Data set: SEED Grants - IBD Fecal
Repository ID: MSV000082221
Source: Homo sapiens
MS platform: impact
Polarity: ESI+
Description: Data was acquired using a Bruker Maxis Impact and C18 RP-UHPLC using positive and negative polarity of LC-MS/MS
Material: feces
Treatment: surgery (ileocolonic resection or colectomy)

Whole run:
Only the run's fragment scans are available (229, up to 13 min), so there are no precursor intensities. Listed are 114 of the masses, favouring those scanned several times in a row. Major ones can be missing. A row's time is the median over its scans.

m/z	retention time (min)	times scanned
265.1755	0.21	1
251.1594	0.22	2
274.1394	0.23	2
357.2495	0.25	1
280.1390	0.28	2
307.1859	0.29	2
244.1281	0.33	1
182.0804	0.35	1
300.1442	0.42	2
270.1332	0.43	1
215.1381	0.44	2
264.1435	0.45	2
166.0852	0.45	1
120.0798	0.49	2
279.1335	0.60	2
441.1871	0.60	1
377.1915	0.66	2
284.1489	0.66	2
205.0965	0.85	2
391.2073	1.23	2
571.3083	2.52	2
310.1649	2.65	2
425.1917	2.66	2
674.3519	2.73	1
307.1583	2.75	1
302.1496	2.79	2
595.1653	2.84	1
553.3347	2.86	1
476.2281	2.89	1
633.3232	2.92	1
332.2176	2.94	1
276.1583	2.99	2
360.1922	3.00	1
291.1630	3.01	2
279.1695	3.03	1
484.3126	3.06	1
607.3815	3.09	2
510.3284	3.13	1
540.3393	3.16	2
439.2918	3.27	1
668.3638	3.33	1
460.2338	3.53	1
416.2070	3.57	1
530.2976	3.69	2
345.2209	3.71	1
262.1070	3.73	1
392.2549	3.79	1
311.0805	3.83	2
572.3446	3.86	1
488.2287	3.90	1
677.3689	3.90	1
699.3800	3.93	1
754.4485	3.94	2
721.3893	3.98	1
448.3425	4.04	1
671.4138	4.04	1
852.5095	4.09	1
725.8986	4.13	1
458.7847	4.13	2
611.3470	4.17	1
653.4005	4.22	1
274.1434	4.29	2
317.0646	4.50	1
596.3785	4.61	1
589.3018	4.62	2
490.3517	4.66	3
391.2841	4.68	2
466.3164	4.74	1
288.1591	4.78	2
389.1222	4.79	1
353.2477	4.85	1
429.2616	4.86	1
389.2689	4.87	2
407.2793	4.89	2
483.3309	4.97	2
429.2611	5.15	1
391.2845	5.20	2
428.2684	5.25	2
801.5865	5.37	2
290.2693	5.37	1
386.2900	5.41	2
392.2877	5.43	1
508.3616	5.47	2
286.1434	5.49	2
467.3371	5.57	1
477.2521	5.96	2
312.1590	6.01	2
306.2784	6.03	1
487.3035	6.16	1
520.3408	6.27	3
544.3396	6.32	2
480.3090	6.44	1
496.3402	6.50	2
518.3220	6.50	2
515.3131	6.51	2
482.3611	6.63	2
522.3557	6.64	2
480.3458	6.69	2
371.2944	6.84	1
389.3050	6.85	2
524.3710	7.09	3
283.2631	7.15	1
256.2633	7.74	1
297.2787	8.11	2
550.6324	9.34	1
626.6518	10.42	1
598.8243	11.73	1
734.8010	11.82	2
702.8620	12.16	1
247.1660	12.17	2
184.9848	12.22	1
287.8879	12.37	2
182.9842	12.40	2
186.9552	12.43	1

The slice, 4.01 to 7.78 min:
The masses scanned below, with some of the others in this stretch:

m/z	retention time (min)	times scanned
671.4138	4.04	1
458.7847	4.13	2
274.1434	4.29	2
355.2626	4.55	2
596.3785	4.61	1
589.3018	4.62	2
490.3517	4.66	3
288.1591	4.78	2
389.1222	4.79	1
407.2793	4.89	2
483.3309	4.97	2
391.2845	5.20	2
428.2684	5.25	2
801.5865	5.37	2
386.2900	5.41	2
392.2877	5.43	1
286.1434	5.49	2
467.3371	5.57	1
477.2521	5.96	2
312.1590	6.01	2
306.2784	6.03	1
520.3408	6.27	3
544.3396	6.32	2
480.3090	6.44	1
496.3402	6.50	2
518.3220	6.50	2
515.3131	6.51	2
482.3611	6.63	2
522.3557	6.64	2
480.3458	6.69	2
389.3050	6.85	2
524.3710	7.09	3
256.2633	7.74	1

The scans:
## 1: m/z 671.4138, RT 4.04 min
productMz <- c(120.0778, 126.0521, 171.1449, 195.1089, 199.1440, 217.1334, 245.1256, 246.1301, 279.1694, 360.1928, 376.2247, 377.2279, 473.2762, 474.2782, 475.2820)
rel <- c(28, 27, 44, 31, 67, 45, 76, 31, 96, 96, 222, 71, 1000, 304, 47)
Tentatively CC(C)CC(NC(=O)C(Cc1ccccc1)NC(=O)C1CCCN1C(=O)C1CCCN1C(=O)C(NC(=O)C(N)C(C)C)C(C)C)C(=O)O or a related isomer (C35H54N6O7, [M+H]+). Estimated probability 0.58.
Peaks: 473.2762 C27H39NO6+• | 376.2247 C25H30NO2+ | 360.1928 C24H26NO2+ | 279.1694 C15H23N2O3+ | 199.1440 C10H19N2O2+

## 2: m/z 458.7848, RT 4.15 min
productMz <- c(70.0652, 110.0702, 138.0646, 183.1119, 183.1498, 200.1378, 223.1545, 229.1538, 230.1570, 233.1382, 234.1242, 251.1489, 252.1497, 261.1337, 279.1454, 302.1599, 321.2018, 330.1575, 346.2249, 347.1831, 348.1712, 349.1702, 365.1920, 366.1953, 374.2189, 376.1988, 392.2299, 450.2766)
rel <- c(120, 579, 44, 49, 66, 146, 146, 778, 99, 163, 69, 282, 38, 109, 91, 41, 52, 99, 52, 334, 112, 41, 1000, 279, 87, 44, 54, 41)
By mass alone: 110.0702 C5H8N3+, 70.0652 C4H8N+. Possible markers: 110.0702 (histidine immonium).

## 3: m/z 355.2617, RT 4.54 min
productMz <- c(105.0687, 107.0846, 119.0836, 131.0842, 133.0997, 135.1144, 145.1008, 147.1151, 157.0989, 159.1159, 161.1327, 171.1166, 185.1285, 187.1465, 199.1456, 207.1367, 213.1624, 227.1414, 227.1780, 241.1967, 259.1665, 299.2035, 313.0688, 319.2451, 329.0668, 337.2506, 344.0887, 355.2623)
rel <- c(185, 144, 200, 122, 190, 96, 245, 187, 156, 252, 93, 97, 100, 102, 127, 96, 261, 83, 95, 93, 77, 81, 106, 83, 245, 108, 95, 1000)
Tentative composition C24H35O2+. Estimated probability 0.80.
Peaks: 355.2623 C24H35O2+ (precursor) | 337.2506 C24H33O+ | 259.1665 C17H23O2+ | 227.1780 C17H23+ | 227.1414 C16H19O+ | 213.1624 C16H21+ | 207.1367 C13H19O2+ | 187.1465 C14H19+ | 171.1166 C13H15+ | 159.1159 C12H15+ | 147.1151 C11H15+ | 145.1008 C11H13+ | 133.0997 C10H13+ | 131.0842 C10H11+ | 107.0846 C8H11+ | 105.0687 C8H9+

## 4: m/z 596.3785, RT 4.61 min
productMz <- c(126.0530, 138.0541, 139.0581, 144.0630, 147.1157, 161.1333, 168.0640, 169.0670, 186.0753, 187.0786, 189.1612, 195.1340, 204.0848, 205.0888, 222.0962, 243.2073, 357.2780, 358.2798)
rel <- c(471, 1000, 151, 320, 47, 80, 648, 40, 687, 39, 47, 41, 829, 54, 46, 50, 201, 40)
Tentatively CC(=O)NC1C(OC2CC3C4CCC(C(C)CCC(=O)O)C4(C)CCC3C3(C)CCC(O)CC23)OC(CO)C(O)C1O or a related isomer (C32H53NO9, [M+H]+). Estimated probability 0.52. Likely class: Steroids and steroid derivatives.
Peaks: 357.2780 C24H37O2+ | 222.0962 C8H16NO6+ | 204.0848 C8H14NO5+ | 186.0753 C8H12NO4+ | 168.0640 C8H10NO3+ | 147.1157 C11H15+ | 138.0541 C7H8NO2+
Candidates for C32H53NO9 [M+H]+, with the chance of each: CC(=O)NC1C(OC2CC3C4CCC(C(C)CCC(=O)O)C4(C)CCC3C3(C)CCC(O)CC23)OC(CO)C(O)C1O, p=11% | CC(=O)NC1C(OC2CCC3(C)C(C2)CC(O)C2C3CCC3(C)C(C(C)CCC(=O)O)CCC23)OC(CO)C(O)C1O, p=8% | CC(=O)NC1C(OC2CC3CC(O)CCC3(C)C3CCC4(C)C(C(C)CCC(=O)O)CCC4C23)OC(CO)C(O)C1O, p=5% | CC(=O)NC1C(OC2CCC3(C)C(CCC4C3CC(O)C3(C)C(C(C)CCC(=O)O)CCC43)C2)OC(CO)C(O)C1O, p=5% | CC(=O)NC1C(OC2CCC3(C)C(C2)C(O)CC2C4CCC(C(C)CCC(=O)O)C4(C)CCC23)OC(CO)C(O)C1O, p=4% | something else, p=67%

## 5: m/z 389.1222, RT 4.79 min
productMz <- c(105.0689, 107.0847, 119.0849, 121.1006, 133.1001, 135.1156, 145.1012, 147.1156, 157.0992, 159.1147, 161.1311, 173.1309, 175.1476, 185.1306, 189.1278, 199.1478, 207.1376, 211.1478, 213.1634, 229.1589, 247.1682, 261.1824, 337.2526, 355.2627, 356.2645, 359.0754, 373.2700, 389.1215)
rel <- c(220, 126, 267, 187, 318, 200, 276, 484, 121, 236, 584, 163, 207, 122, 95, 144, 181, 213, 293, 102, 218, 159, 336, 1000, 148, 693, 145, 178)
By mass alone: 173.1309 C13H17+, 161.1311 C12H17+, 147.1156 C11H15+, 135.1156 C10H15+, 133.1001 C10H13+, 121.1006 C9H13+, 119.0849 C9H11+, 107.0847 C8H11+, 105.0689 C8H9+.

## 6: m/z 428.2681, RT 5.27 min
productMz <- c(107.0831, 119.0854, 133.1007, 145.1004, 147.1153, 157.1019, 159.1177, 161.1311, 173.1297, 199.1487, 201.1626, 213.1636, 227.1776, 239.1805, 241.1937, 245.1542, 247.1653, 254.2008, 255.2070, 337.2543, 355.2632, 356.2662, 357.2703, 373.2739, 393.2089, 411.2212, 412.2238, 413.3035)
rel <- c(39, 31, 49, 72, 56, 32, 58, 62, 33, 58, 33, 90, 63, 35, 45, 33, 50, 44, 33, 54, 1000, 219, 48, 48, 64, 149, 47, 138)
By mass alone: 161.1311 C12H17+, 147.1153 C11H15+, 145.1004 C11H13+.

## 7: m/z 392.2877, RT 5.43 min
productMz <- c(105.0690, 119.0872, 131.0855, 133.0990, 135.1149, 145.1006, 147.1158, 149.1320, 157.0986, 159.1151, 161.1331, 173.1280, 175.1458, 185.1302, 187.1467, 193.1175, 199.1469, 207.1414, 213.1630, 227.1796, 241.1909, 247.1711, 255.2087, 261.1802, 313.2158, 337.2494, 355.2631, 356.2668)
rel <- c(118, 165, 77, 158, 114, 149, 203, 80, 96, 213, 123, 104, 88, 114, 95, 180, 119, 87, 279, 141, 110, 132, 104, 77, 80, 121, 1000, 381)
Composition C24H39O4+; not identified further. The selected precursor is its M+1 isotope peak.

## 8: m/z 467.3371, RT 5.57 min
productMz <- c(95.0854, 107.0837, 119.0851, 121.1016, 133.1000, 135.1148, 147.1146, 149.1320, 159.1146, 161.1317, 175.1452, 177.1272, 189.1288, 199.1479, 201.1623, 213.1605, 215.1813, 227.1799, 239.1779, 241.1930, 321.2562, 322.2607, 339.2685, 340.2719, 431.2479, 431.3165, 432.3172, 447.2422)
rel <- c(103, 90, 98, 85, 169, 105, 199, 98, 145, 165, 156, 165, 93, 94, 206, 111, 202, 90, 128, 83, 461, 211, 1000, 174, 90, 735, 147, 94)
Composition C27H47O6+; not identified further. This scan alone may not settle the call.

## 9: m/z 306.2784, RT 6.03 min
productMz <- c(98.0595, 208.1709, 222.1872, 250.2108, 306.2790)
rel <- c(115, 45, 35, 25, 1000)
A weak lead: FA 16:2 amide of pyrrolidine, C20H35NO, [M+H]+. Estimated probability 0.53.
Peaks: 306.2790 C20H36NO+ (precursor) | 98.0595 C5H8NO+

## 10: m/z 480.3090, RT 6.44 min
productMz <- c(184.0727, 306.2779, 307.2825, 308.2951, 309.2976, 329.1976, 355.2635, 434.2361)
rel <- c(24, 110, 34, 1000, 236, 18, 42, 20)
Composition C23H47NO7P+; not identified further.

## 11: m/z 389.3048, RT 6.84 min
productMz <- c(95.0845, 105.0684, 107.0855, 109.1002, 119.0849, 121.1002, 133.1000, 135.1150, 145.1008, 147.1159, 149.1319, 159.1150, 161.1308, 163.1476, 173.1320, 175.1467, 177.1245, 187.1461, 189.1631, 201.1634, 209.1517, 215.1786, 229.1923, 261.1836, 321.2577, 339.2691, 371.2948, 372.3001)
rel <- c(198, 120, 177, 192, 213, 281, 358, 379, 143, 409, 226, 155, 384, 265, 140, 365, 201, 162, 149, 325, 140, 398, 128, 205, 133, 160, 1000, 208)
Composition C25H41O3+; not identified further. Estimated probability 1.00. Likely class: Steroids and steroid derivatives.
Peaks: 261.1836 C17H25O2+ | 215.1786 C16H23+ | 209.1517 C13H21O2+ | 201.1634 C15H21+ | 189.1631 C14H21+ | 187.1461 C14H19+ | 175.1467 C13H19+ | 173.1320 C13H17+ | 163.1476 C12H19+ | 161.1308 C12H17+ | 159.1150 C12H15+ | 149.1319 C11H17+ | 147.1159 C11H15+ | 145.1008 C11H13+ | 135.1150 C10H15+ | 133.1000 C10H13+ | 121.1002 C9H13+ | 119.0849 C9H11+ | 109.1002 C8H13+ | 107.0855 C8H11+ | 105.0684 C8H9+ | 95.0845 C7H11+
Candidates for C25H42O4 [M+H-H2O]+, with the chance of each: Methyl Deoxycholate, COC(=O)CCC(C)C1CCC2C3CCC4CC(O)CCC4(C)C3CC(O)C12C, p=23% | COC1CCC2(C)C(CCC3C2CC(O)C2(C)C(C(C)CCC(=O)O)CCC32)C1, p=3% | something else, p=74%

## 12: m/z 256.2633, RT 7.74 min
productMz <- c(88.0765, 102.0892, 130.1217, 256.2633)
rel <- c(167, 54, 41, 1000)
Composition C16H34NO+; not identified further.

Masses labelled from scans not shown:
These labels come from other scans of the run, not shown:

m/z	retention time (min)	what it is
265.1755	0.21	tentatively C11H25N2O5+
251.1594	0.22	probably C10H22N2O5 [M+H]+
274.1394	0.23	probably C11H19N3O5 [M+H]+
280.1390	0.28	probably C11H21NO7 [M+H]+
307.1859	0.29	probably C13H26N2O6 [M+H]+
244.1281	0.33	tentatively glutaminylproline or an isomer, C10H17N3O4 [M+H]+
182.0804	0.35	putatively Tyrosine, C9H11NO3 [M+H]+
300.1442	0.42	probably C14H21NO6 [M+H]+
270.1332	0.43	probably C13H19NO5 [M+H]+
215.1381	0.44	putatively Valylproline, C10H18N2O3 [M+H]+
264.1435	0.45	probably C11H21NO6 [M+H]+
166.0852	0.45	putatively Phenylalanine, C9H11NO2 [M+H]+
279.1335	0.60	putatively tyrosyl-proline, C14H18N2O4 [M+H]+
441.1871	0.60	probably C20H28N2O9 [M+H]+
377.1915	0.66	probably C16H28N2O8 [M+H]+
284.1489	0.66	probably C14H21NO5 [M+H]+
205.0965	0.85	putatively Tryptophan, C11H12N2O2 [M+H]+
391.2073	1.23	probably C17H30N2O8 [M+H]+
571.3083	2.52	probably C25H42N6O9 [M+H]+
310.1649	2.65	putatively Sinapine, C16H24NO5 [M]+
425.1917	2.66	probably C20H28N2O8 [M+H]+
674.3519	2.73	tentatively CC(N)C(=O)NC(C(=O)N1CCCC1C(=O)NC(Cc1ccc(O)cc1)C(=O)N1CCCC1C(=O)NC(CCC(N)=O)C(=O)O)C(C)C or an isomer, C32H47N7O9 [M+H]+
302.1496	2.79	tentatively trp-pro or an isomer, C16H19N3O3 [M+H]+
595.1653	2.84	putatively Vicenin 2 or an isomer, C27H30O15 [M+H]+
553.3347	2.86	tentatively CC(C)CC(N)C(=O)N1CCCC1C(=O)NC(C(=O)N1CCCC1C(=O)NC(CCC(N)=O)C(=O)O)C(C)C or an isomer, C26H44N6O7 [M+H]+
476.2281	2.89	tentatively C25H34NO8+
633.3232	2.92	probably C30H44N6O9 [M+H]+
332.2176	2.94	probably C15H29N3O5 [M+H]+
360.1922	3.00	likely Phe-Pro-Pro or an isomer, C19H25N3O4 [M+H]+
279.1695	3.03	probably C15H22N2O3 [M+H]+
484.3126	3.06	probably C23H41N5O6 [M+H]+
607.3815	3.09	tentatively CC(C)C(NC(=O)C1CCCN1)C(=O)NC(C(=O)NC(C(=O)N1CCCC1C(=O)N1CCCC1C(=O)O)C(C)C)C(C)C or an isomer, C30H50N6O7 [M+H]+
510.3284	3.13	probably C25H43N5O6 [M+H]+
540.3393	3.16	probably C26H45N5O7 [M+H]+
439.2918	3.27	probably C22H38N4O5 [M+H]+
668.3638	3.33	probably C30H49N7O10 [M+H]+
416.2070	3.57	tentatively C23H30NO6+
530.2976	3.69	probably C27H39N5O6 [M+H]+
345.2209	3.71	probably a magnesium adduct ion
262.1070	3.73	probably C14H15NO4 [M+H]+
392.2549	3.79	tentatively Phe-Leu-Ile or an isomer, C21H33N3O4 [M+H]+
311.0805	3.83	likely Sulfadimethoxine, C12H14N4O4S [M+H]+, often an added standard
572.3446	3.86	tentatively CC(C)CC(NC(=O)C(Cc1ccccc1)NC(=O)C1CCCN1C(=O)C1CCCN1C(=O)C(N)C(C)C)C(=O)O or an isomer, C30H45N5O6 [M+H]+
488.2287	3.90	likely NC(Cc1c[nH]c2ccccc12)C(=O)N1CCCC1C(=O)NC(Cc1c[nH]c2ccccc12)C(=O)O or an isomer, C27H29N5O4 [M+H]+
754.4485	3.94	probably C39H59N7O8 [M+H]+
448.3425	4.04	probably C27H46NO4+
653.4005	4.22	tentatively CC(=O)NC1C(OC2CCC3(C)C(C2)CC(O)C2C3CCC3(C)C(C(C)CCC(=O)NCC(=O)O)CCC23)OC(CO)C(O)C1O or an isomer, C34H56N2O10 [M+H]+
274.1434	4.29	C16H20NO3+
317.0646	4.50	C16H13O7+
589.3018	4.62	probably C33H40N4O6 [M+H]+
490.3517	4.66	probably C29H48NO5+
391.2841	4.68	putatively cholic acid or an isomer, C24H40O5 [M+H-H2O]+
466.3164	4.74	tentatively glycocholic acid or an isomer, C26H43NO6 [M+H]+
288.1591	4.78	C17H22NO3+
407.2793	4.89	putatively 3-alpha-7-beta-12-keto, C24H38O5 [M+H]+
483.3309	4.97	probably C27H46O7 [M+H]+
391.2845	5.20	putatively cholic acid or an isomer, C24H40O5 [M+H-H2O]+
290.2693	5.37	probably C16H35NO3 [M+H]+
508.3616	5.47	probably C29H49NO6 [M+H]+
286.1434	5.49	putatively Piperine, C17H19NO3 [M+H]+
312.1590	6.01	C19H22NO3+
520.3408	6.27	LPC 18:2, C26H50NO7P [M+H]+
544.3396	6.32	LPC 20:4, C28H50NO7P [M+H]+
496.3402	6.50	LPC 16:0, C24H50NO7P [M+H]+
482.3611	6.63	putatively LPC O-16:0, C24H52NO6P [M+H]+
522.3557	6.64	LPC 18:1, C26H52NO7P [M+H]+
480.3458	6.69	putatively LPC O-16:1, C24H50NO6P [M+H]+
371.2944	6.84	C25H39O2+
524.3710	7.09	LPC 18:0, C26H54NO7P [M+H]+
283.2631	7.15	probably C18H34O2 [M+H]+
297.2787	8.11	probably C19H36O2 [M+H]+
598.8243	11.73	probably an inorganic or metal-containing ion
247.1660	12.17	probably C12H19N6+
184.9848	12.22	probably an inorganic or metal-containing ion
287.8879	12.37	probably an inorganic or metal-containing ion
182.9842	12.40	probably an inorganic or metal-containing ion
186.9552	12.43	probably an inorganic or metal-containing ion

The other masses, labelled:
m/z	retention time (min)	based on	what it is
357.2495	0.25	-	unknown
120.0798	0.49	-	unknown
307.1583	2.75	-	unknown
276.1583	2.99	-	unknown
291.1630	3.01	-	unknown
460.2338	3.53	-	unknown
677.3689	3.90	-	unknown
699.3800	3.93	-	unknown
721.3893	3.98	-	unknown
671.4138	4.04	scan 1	tentatively CC(C)CC(NC(=O)C(Cc1ccccc1)NC(=O)C1CCCN1C(=O)C1CCCN1C(=O)C(NC(=O)C(N)C(C)C)C(C)C)C(=O)O or an isomer, C35H54N6O7 [M+H]+
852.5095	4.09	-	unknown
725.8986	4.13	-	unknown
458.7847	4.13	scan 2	unknown
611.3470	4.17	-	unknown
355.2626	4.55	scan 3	tentatively C24H35O2+
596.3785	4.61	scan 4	tentatively CC(=O)NC1C(OC2CC3C4CCC(C(C)CCC(=O)O)C4(C)CCC3C3(C)CCC(O)CC23)OC(CO)C(O)C1O or an isomer, C32H53NO9 [M+H]+
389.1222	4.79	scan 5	unknown
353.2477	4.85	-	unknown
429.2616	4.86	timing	probably [M+Na]+ of the molecule that gives 407.2793 (putatively 3-alpha-7-beta-12-keto)
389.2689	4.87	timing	probably [M+H-H2O]+ of the molecule that gives 407.2793 (putatively 3-alpha-7-beta-12-keto)
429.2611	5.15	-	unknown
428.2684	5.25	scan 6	unknown
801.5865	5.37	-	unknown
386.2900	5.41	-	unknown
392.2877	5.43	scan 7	perhaps an isotope peak of C24H39O4+
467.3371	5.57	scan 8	probably C27H47O6+
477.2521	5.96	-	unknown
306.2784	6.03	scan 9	tentatively FA 16:2 amide of pyrrolidine, C20H35NO [M+H]+
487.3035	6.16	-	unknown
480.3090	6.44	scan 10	probably C23H47NO7P+
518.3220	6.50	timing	probably [M+Na]+ of the molecule that gives 496.3402 (LPC 16:0)
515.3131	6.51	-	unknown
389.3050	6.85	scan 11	C25H41O3+
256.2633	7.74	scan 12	probably C16H34NO+
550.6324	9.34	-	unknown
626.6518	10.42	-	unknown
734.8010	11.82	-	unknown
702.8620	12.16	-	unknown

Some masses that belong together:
- At 4.89 min, 3 masses probably come from one molecule, putatively 3-alpha-7-beta-12-keto (C24H38O5): 407.2793 [M+H]+, 429.2616 [M+Na]+ and 389.2689 [M+H-H2O]+.
- At 6.50 min, 2 masses probably come from one molecule, LPC 16:0 (C24H50NO7P): 496.3402 [M+H]+ and 518.3220 [M+Na]+.